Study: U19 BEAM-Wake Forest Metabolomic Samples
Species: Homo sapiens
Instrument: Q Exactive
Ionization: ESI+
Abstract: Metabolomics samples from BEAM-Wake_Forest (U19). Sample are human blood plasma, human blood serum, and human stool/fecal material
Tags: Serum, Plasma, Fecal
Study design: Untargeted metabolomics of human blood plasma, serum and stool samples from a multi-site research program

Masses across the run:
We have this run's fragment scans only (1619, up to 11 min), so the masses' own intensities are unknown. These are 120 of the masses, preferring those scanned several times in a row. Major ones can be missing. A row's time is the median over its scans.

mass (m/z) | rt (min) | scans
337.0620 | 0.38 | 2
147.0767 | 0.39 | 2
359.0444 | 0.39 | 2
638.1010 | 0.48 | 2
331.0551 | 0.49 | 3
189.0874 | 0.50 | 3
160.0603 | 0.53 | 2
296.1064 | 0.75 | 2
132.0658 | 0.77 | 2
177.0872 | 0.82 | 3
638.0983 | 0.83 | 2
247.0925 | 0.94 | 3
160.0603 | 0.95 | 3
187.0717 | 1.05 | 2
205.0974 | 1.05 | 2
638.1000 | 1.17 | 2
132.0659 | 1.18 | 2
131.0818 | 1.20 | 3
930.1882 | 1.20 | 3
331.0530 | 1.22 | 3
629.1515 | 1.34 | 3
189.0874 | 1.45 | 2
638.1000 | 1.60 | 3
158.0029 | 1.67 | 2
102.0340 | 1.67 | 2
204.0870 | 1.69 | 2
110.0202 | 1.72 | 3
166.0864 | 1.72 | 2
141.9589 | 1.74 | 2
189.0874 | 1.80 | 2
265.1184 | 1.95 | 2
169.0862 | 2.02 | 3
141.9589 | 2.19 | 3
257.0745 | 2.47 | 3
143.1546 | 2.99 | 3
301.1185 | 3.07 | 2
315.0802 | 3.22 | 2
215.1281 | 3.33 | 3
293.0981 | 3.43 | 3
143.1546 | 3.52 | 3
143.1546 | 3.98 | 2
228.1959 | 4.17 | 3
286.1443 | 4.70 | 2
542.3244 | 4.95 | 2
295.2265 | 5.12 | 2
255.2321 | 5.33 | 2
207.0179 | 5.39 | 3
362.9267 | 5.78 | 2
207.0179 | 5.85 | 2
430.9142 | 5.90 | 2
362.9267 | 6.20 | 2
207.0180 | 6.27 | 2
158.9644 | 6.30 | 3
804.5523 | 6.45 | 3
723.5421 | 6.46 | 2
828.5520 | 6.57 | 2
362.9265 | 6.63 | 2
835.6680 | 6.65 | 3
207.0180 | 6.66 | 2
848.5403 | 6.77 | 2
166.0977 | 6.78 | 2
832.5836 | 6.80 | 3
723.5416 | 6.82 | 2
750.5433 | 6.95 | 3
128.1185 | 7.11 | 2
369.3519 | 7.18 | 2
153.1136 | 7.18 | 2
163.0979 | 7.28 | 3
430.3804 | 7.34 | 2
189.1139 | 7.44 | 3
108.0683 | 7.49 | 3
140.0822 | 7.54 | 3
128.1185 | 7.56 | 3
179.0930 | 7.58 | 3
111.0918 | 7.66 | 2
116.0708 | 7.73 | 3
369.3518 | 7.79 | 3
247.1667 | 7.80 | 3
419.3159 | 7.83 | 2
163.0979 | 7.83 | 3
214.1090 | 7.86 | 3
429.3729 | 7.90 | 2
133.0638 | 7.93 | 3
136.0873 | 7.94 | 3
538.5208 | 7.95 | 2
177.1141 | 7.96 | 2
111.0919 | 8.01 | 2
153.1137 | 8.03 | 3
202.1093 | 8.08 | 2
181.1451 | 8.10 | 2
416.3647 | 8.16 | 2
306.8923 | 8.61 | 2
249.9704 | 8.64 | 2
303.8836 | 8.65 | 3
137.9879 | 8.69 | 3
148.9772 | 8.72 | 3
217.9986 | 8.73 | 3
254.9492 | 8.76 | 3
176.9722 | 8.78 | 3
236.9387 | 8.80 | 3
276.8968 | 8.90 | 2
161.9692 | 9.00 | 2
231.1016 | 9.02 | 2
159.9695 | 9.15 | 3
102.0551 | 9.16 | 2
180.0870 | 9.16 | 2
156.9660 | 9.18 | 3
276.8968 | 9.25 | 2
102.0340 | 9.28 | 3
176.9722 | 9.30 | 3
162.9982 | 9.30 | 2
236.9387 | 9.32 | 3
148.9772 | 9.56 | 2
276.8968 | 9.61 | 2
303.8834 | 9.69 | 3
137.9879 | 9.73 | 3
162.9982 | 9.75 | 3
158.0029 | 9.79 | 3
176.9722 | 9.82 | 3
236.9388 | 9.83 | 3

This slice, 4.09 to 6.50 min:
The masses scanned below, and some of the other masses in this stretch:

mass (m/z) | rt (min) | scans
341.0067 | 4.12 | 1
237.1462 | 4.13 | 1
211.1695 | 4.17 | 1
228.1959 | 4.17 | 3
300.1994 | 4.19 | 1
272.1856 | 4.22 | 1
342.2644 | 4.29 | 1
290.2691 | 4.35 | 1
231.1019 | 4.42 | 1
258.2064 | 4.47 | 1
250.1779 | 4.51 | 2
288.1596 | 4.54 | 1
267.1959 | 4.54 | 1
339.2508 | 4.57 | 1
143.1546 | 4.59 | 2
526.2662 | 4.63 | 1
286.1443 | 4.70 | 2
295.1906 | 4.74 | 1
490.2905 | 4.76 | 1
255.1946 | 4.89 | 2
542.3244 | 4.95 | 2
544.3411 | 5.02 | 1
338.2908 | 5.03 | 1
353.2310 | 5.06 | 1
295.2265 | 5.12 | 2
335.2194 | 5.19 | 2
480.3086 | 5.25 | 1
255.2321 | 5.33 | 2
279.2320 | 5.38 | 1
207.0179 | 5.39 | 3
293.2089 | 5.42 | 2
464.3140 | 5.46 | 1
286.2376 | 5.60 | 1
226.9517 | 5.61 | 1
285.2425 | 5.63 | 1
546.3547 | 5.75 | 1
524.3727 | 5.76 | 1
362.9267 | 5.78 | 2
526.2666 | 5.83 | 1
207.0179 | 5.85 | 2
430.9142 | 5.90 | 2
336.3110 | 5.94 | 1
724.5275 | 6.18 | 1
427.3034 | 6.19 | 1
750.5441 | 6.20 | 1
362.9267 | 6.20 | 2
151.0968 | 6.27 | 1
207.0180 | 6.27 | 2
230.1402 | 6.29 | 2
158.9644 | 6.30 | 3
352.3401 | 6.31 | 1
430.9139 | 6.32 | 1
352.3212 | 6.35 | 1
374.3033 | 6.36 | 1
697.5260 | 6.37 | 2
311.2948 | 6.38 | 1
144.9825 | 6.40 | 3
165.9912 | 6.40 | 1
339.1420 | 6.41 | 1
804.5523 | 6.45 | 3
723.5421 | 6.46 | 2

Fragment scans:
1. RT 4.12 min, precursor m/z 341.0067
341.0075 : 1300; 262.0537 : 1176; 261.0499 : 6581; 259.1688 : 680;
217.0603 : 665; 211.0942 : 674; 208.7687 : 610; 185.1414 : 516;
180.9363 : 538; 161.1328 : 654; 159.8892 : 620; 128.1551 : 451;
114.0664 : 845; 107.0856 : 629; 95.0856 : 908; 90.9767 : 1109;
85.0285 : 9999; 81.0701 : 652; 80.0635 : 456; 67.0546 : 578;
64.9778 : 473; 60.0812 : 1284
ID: Precursor loses SO3 to 261.0499. Small ions: 114.0664 C4H8N3O+, 107.0856 C8H11+, 95.0856 C7H11+, 85.0285 C4H5O2+, 81.0701 C6H9+, 67.0546 C5H7+, 60.0812 C3H10N+. Commonly read as 85.0285 (the acylcarnitine marker), though other structures fit.

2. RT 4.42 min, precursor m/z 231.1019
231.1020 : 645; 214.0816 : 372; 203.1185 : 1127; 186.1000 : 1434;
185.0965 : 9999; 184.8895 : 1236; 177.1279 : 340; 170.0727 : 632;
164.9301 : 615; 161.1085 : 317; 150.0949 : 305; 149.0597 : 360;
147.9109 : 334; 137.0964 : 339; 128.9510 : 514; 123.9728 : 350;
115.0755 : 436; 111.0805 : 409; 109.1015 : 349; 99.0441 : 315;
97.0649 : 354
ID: Likely formula C14H14O3 ([M+H]+, ion C14H15O3+). This spectrum alone may not be enough to confirm it. Confidence 0.70.
Fragment ions: m/z 231.1020 precursor; m/z 185.0965 C13H13O+ (CH2O2 lost); m/z 115.0755 C6H11O2+ (C8H4O lost); m/z 111.0805 C7H11O+ (C7H4O2 lost)

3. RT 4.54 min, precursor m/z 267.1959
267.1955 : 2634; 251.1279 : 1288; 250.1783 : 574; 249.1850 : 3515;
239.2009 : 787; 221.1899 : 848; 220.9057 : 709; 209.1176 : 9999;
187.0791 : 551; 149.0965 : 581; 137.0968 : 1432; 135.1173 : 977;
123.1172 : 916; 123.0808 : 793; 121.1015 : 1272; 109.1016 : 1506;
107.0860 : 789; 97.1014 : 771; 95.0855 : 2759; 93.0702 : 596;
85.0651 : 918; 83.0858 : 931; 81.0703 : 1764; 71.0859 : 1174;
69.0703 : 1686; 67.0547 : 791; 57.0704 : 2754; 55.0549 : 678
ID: Best ion formula, uncertain: C16H27O3+. Confidence 0.89.
Fragment ions: m/z 267.1955 precursor; m/z 249.1850 C16H25O2+ (H2O lost); m/z 239.2009 C15H27O2+ (CO lost); m/z 221.1899 C15H25O+ (CH2O2 lost); m/z 209.1176 C12H17O3+ (C4H10 lost); m/z 149.0965 C10H13O+ (C6H14O2 lost); m/z 137.0968 C9H13O+ (C7H14O2 lost); m/z 135.1173 C10H15+ (C6H12O3 lost); m/z 123.1172 C9H15+ (C7H12O3 lost); m/z 123.0808 C8H11O+ (C8H16O2 lost); m/z 121.1015 C9H13+ (C7H14O3 lost); m/z 109.1016 C8H13+ (C8H14O3 lost); m/z 107.0860 C8H11+ (C8H16O3 lost); m/z 97.1014 C7H13+ (C9H14O3 lost); m/z 95.0855 C7H11+ (C9H16O3 lost); m/z 93.0702 C7H9+ (C9H18O3 lost); m/z 85.0651 C5H9O+ (C11H18O2 lost); m/z 83.0858 C6H11+ (C10H16O3 lost); m/z 81.0703 C6H9+ (C10H18O3 lost); m/z 71.0859 C5H11+ (C11H16O3 lost); m/z 69.0703 C5H9+ (C11H18O3 lost); m/z 67.0547 C5H7+; m/z 57.0704 C4H9+; m/z 55.0549 C4H7+

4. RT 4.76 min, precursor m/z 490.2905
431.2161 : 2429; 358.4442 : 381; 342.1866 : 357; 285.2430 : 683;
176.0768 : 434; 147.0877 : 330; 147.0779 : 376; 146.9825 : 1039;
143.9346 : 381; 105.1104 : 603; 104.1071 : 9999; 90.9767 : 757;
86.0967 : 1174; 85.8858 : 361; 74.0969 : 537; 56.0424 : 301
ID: [M+Na]+ of LPC 14:0, C22H46NO7P. Confidence 0.96.
Fragment ions: m/z 285.2430 C17H33O3+; m/z 146.9825 C2H5NaO4P+; m/z 104.1071 C5H14NO+; m/z 86.0967 C5H12N+; m/z 74.0969 C4H12N+

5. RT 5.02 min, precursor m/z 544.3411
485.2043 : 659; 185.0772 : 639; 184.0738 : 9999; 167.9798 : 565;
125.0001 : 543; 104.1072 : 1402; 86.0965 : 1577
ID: [M+H]+ of LPC 20:4, C28H50NO7P (rule-based lipid annotation). The chain is known only by its carbons and double bonds.
Fragment ions: m/z 184.0738 C5H15NO4P+; m/z 125.0001 C2H6O4P+; m/z 104.1072 C5H14NO+; m/z 86.0965 C5H12N+

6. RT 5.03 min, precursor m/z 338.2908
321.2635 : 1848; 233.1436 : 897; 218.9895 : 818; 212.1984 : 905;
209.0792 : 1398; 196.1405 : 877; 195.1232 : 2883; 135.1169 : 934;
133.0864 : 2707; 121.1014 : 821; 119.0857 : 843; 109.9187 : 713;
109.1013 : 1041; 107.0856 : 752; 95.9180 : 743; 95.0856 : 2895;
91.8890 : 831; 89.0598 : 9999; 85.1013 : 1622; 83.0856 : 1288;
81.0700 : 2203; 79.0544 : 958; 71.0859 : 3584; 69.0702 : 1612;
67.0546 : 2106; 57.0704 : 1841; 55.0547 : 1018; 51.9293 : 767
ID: Precursor loses NH3 to 321.2635. Small ions: 135.1169 C10H15+, 133.0864 C6H13O3+, 121.1014 C9H13+, 119.0857 C9H11+, 109.1013 C8H13+, 107.0856 C8H11+, 95.0856 C7H11+, 89.0598 C4H9O2+, 85.1013 C6H13+, 83.0856 C6H11+, 81.0700 C6H9+, 79.0544 C6H7+, 71.0859 C5H11+, 69.0702 C5H9+, 67.0546 C5H7+, 57.0704 C4H9+, 55.0547 C4H7+. Commonly read as 133.0864 (polyethylene glycol unit), 89.0598 (polyethylene glycol unit), though other structures fit.

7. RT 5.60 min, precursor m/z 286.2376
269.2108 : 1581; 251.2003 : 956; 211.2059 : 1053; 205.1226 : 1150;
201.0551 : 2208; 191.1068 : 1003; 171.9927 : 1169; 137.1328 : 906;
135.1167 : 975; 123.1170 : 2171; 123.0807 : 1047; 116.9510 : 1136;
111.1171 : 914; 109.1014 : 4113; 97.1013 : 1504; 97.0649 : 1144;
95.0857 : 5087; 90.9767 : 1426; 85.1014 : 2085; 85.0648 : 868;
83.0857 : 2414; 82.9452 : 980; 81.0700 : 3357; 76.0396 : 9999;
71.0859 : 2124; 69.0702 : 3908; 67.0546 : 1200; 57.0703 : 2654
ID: Ion formula C16H32NO3+; adduct and structure open. Confidence 1.00.
Fragment ions: m/z 269.2108 C16H29O3+ (NH3 lost); m/z 251.2003 C16H27O2+ (H2O + NH3 lost); m/z 211.2059 C14H27O+ (C2H5NO2 lost); m/z 137.1328 C10H17+ (C6H15NO3 lost); m/z 135.1167 C10H15+; m/z 123.1170 C9H15+ (C7H17NO3 lost); m/z 123.0807 C8H11O+; m/z 111.1171 C8H15+ (C8H17NO3 lost); m/z 109.1014 C8H13+ (C8H19NO3 lost); m/z 97.1013 C7H13+ (C9H19NO3 lost); m/z 97.0649 C6H9O+ (C10H23NO2 lost); m/z 95.0857 C7H11+ (C9H21NO3 lost); m/z 85.1014 C6H13+; m/z 85.0648 C5H9O+; m/z 83.0857 C6H11+; m/z 81.0700 C6H9+; m/z 76.0396 C2H6NO2+; m/z 71.0859 C5H11+; m/z 69.0702 C5H9+; m/z 67.0546 C5H7+; m/z 57.0703 C4H9+

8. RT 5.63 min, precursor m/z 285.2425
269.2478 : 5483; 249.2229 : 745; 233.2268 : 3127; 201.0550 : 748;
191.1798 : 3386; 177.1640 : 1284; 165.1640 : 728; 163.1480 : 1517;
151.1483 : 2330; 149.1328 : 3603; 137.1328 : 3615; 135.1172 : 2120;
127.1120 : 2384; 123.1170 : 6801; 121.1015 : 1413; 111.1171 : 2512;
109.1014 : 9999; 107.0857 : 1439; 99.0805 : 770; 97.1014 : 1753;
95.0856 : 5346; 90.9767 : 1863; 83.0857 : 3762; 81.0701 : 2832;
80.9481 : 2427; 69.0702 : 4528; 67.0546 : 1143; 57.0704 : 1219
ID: Best ion formula, uncertain: C17H33O3+. Confidence 0.87.
Fragment ions: m/z 191.1798 C14H23+; m/z 165.1640 C12H21+ (C5H12O3 lost); m/z 151.1483 C11H19+ (C6H14O3 lost); m/z 149.1328 C11H17+; m/z 137.1328 C10H17+ (C7H16O3 lost); m/z 135.1172 C10H15+; m/z 127.1120 C8H15O+ (C9H18O2 lost); m/z 123.1170 C9H15+ (C8H18O3 lost); m/z 121.1015 C9H13+; m/z 111.1171 C8H15+ (C9H18O3 lost); m/z 109.1014 C8H13+ (C9H20O3 lost); m/z 107.0857 C8H11+; m/z 99.0805 C6H11O+ (C11H22O2 lost); m/z 97.1014 C7H13+ (C10H20O3 lost); m/z 95.0856 C7H11+ (C10H22O3 lost); m/z 83.0857 C6H11+; m/z 81.0701 C6H9+; m/z 69.0702 C5H9+; m/z 67.0546 C5H7+; m/z 57.0704 C4H9+

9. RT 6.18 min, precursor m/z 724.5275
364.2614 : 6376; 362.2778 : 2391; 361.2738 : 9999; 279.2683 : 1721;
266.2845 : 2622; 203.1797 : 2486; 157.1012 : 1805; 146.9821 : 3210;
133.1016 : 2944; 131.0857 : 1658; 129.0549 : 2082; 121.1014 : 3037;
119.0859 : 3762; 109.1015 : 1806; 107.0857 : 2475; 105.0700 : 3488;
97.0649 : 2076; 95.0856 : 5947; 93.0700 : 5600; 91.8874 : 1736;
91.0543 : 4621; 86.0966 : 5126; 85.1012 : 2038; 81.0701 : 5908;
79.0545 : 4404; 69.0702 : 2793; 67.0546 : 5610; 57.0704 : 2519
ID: Ion formula C41H75NO7P+; adduct and structure open. Confidence 1.00.
Fragment ions: m/z 364.2614 C18H39NO4P+; m/z 361.2738 C23H37O3+; m/z 279.2683 C19H35O+; m/z 266.2845 C18H36N+; m/z 203.1797 C15H23+; m/z 157.1012 C12H13+; m/z 133.1016 C10H13+; m/z 131.0857 C10H11+; m/z 129.0549 C6H9O3+; m/z 121.1014 C9H13+; m/z 119.0859 C9H11+; m/z 109.1015 C8H13+; m/z 107.0857 C8H11+; m/z 105.0700 C8H9+; m/z 97.0649 C6H9O+; m/z 95.0856 C7H11+; m/z 93.0700 C7H9+; m/z 91.0543 C7H7+; m/z 86.0966 C5H12N+; m/z 85.1012 C6H13+; m/z 81.0701 C6H9+; m/z 79.0545 C6H7+; m/z 69.0702 C5H9+; m/z 67.0546 C5H7+; m/z 57.0704 C4H9+

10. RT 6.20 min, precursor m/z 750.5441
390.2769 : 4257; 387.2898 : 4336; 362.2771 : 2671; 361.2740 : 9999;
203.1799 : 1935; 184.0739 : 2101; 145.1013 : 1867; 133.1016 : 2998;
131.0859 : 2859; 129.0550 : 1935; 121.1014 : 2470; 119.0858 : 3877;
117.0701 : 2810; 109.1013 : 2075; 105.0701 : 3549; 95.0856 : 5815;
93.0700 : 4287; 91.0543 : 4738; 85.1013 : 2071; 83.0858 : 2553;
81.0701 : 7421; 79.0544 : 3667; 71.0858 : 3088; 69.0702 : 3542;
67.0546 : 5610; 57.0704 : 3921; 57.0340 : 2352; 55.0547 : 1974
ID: Level 3: C43H76NO7P | [M+H]+ | PE O-38:6 or isomer.
Fragment ions: m/z 390.2769 C20H41NO4P+; m/z 387.2898 C25H39O3+; m/z 361.2740 C23H37O3+; m/z 203.1799 C15H23+; m/z 145.1013 C11H13+; m/z 133.1016 C10H13+; m/z 131.0859 C10H11+; m/z 129.0550 C6H9O3+; m/z 121.1014 C9H13+; m/z 119.0858 C9H11+; m/z 117.0701 C9H9+; m/z 109.1013 C8H13+; m/z 105.0701 C8H9+; m/z 95.0856 C7H11+; m/z 93.0700 C7H9+; m/z 91.0543 C7H7+; m/z 85.1013 C6H13+; m/z 83.0858 C6H11+; m/z 81.0701 C6H9+; m/z 79.0544 C6H7+; m/z 67.0546 C5H7+

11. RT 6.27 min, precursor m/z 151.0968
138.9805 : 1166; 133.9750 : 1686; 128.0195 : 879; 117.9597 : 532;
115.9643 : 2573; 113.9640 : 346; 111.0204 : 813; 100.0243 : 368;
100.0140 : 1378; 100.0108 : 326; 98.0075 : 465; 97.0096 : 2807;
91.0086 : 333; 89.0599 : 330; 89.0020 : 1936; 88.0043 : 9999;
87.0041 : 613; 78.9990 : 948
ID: Best ion formula, uncertain: C6H15O4+. May be an in-source fragment. Much of the strong signal is not assigned to this ion.

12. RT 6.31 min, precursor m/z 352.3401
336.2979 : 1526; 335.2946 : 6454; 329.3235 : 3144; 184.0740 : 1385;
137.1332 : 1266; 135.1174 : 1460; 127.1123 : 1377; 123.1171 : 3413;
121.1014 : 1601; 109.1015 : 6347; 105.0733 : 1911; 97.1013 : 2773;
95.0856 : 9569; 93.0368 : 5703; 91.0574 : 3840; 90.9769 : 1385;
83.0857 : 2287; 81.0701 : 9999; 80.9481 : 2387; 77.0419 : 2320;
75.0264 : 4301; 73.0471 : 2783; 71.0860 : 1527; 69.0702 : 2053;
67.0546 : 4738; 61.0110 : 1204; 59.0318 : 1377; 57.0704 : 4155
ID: Small ions: 137.1332 C10H17+, 135.1174 C10H15+, 127.1123 C8H15O+, 123.1171 C9H15+, 121.1014 C9H13+, 109.1015 C8H13+, 97.1013 C7H13+, 95.0856 C7H11+, 83.0857 C6H11+, 81.0701 C6H9+, 71.0860 C5H11+, 69.0702 C5H9+, 67.0546 C5H7+, 57.0704 C4H9+.

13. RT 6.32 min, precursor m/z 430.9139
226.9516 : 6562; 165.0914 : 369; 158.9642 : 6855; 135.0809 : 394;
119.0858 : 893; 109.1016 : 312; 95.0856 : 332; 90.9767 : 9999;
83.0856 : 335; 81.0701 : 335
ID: Likely salt cluster ion. Confidence 0.84.

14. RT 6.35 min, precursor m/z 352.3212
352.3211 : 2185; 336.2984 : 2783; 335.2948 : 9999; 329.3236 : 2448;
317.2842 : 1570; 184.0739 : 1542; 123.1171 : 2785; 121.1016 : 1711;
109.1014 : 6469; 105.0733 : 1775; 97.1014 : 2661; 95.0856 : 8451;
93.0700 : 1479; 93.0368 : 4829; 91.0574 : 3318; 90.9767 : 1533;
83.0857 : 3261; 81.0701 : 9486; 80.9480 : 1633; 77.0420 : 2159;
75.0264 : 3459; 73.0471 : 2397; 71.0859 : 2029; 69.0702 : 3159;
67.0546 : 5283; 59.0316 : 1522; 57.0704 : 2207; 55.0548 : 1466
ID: Likely formula C22H38O2 ([M+NH4]+, ion C22H42NO2+). Confidence 0.88.
Fragment ions: m/z 352.3211 precursor; m/z 335.2948 C22H39O2+ (NH3 lost); m/z 317.2842 C22H37O+ (H2O + NH3 lost); m/z 123.1171 C9H15+; m/z 121.1016 C9H13+; m/z 109.1014 C8H13+; m/z 97.1014 C7H13+; m/z 95.0856 C7H11+; m/z 93.0700 C7H9+; m/z 83.0857 C6H11+; m/z 81.0701 C6H9+; m/z 71.0859 C5H11+; m/z 69.0702 C5H9+; m/z 67.0546 C5H7+; m/z 57.0704 C4H9+; m/z 55.0548 C4H7+

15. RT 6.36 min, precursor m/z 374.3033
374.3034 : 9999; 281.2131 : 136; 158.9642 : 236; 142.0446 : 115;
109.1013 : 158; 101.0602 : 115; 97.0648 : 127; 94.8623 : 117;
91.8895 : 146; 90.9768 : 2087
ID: Ion formula C22H41NNaO2+; adduct and structure open. This ion alone may not settle the call.

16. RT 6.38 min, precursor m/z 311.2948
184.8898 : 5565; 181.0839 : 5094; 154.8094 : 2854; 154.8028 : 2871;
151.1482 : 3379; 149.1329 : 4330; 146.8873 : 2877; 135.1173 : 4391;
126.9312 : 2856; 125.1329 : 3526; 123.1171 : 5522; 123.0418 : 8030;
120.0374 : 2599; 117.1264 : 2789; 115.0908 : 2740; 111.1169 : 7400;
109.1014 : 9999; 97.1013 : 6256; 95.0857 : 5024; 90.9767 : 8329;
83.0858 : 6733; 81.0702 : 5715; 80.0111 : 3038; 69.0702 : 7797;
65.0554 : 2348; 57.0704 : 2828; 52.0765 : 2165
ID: Ion formula C20H39O2+; adduct and structure open. Confidence 0.99.
Fragment ions: m/z 151.1482 C11H19+ (C9H20O2 lost); m/z 149.1329 C11H17+; m/z 135.1173 C10H15+; m/z 125.1329 C9H17+ (C11H22O2 lost); m/z 123.1171 C9H15+ (C11H24O2 lost); m/z 111.1169 C8H15+; m/z 109.1014 C8H13+; m/z 97.1013 C7H13+; m/z 95.0857 C7H11+; m/z 83.0858 C6H11+; m/z 81.0702 C6H9+; m/z 69.0702 C5H9+; m/z 57.0704 C4H9+

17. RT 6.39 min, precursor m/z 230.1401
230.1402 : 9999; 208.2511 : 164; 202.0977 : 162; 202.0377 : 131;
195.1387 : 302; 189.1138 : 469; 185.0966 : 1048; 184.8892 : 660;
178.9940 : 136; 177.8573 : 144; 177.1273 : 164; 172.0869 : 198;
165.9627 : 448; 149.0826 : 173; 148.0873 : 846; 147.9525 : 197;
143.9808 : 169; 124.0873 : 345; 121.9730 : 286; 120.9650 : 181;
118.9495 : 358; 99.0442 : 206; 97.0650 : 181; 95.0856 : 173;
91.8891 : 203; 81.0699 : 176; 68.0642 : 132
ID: Best ion formula, uncertain: C12H16N5+. This scan alone may not settle the call.

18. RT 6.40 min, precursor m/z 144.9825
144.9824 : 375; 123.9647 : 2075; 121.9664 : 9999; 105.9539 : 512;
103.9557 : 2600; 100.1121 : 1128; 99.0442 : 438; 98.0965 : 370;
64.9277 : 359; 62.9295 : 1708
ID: Likely inorganic or metal-containing ion. Confidence 0.80.

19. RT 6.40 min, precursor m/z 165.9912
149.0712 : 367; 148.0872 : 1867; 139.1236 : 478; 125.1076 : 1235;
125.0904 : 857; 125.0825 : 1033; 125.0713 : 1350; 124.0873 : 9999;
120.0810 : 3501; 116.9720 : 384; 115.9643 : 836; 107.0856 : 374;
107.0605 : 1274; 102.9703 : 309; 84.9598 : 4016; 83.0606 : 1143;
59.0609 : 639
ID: Unassigned.

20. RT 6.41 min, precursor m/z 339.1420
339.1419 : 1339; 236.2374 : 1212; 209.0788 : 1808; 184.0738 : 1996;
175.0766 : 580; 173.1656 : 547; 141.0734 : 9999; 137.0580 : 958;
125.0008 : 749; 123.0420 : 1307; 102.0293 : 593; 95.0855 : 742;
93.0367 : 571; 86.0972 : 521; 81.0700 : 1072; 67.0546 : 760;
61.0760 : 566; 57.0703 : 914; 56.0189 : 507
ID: Best ion formula, uncertain: C15H24NaO7+. This spectrum alone may not be enough to confirm it.

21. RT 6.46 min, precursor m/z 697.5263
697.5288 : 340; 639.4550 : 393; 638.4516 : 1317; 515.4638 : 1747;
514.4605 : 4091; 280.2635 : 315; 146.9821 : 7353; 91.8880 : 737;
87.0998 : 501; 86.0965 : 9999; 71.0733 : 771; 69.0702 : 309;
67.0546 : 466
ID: [M+Na]+ of SM 32:1;O2, C37H75N2O6P. Confidence 0.96.
Fragment ions: m/z 697.5288 precursor; m/z 638.4516 C34H66NNaO6P+ (C3H9N lost); m/z 514.4605 C32H61NNaO2+ (C5H14NO4P lost); m/z 146.9821 C2H5NaO4P+; m/z 86.0965 C5H12N+; m/z 67.0546 C5H7+

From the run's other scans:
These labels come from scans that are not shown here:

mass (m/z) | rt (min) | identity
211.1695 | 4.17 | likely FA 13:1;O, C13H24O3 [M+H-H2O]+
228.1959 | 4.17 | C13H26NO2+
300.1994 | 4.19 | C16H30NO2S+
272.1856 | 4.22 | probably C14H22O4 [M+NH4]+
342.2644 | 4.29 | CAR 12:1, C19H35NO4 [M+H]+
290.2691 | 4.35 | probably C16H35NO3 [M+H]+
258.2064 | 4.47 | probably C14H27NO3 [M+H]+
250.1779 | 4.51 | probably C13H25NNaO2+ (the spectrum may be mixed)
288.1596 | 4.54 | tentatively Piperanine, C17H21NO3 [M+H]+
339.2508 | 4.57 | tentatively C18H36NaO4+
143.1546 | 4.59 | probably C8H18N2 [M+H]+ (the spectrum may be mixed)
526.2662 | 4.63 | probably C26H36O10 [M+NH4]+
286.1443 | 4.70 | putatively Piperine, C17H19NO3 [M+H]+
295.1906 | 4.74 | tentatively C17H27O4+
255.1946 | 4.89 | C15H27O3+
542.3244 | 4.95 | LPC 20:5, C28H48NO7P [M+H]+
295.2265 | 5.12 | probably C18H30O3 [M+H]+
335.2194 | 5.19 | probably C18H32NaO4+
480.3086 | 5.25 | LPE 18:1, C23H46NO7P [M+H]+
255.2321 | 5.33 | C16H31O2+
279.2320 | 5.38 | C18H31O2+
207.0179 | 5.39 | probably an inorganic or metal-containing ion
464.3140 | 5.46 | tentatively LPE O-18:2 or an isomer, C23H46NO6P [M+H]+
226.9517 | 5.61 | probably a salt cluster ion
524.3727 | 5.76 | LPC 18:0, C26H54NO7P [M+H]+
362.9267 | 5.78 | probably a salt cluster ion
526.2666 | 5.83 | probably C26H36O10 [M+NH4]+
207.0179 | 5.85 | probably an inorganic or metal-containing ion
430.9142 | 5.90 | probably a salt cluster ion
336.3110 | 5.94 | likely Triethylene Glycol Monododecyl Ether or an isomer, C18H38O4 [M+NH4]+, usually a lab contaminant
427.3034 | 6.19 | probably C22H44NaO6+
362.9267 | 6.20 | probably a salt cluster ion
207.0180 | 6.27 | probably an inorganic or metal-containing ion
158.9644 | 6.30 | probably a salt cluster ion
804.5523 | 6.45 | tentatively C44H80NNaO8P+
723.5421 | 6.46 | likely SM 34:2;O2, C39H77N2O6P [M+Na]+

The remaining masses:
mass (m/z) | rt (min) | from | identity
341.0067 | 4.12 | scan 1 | no label
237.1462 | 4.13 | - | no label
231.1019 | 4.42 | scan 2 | probably C14H14O3 [M+H]+
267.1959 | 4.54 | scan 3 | tentatively C16H27O3+
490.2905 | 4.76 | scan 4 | LPC 14:0, C22H46NO7P [M+Na]+
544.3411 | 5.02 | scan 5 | LPC 20:4, C28H50NO7P [M+H]+
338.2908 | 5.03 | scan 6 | no label
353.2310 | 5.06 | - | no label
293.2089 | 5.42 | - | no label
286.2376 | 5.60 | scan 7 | C16H32NO3+
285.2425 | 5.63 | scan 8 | tentatively C17H33O3+
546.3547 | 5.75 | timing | probably [M+Na]+ of the molecule that gives 524.3727 (LPC 18:0)
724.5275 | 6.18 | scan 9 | C41H75NO7P+
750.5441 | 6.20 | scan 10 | tentatively PE O-38:6 or an isomer, C43H76NO7P [M+H]+
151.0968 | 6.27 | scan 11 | tentatively C6H15O4+ (the spectrum may be mixed)
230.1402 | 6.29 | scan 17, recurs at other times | tentatively C12H16N5+ (perhaps background, or a peak's tail)
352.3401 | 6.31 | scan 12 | no label
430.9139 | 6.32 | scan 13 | probably a salt cluster ion
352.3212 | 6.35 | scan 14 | probably C22H38O2 [M+NH4]+
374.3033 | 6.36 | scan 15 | probably C22H41NNaO2+
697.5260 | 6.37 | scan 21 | SM 32:1;O2, C37H75N2O6P [M+Na]+
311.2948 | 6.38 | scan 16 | C20H39O2+
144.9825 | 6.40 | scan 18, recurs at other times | probably an inorganic or metal-containing ion (perhaps background, or a peak's tail)
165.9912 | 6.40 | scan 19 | no label
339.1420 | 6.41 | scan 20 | tentatively C15H24NaO7+

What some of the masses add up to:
- At 5.76 min, 2 masses probably come from one molecule, LPC 18:0 (C26H54NO7P): 524.3727 [M+H]+ and 546.3547 [M+Na]+.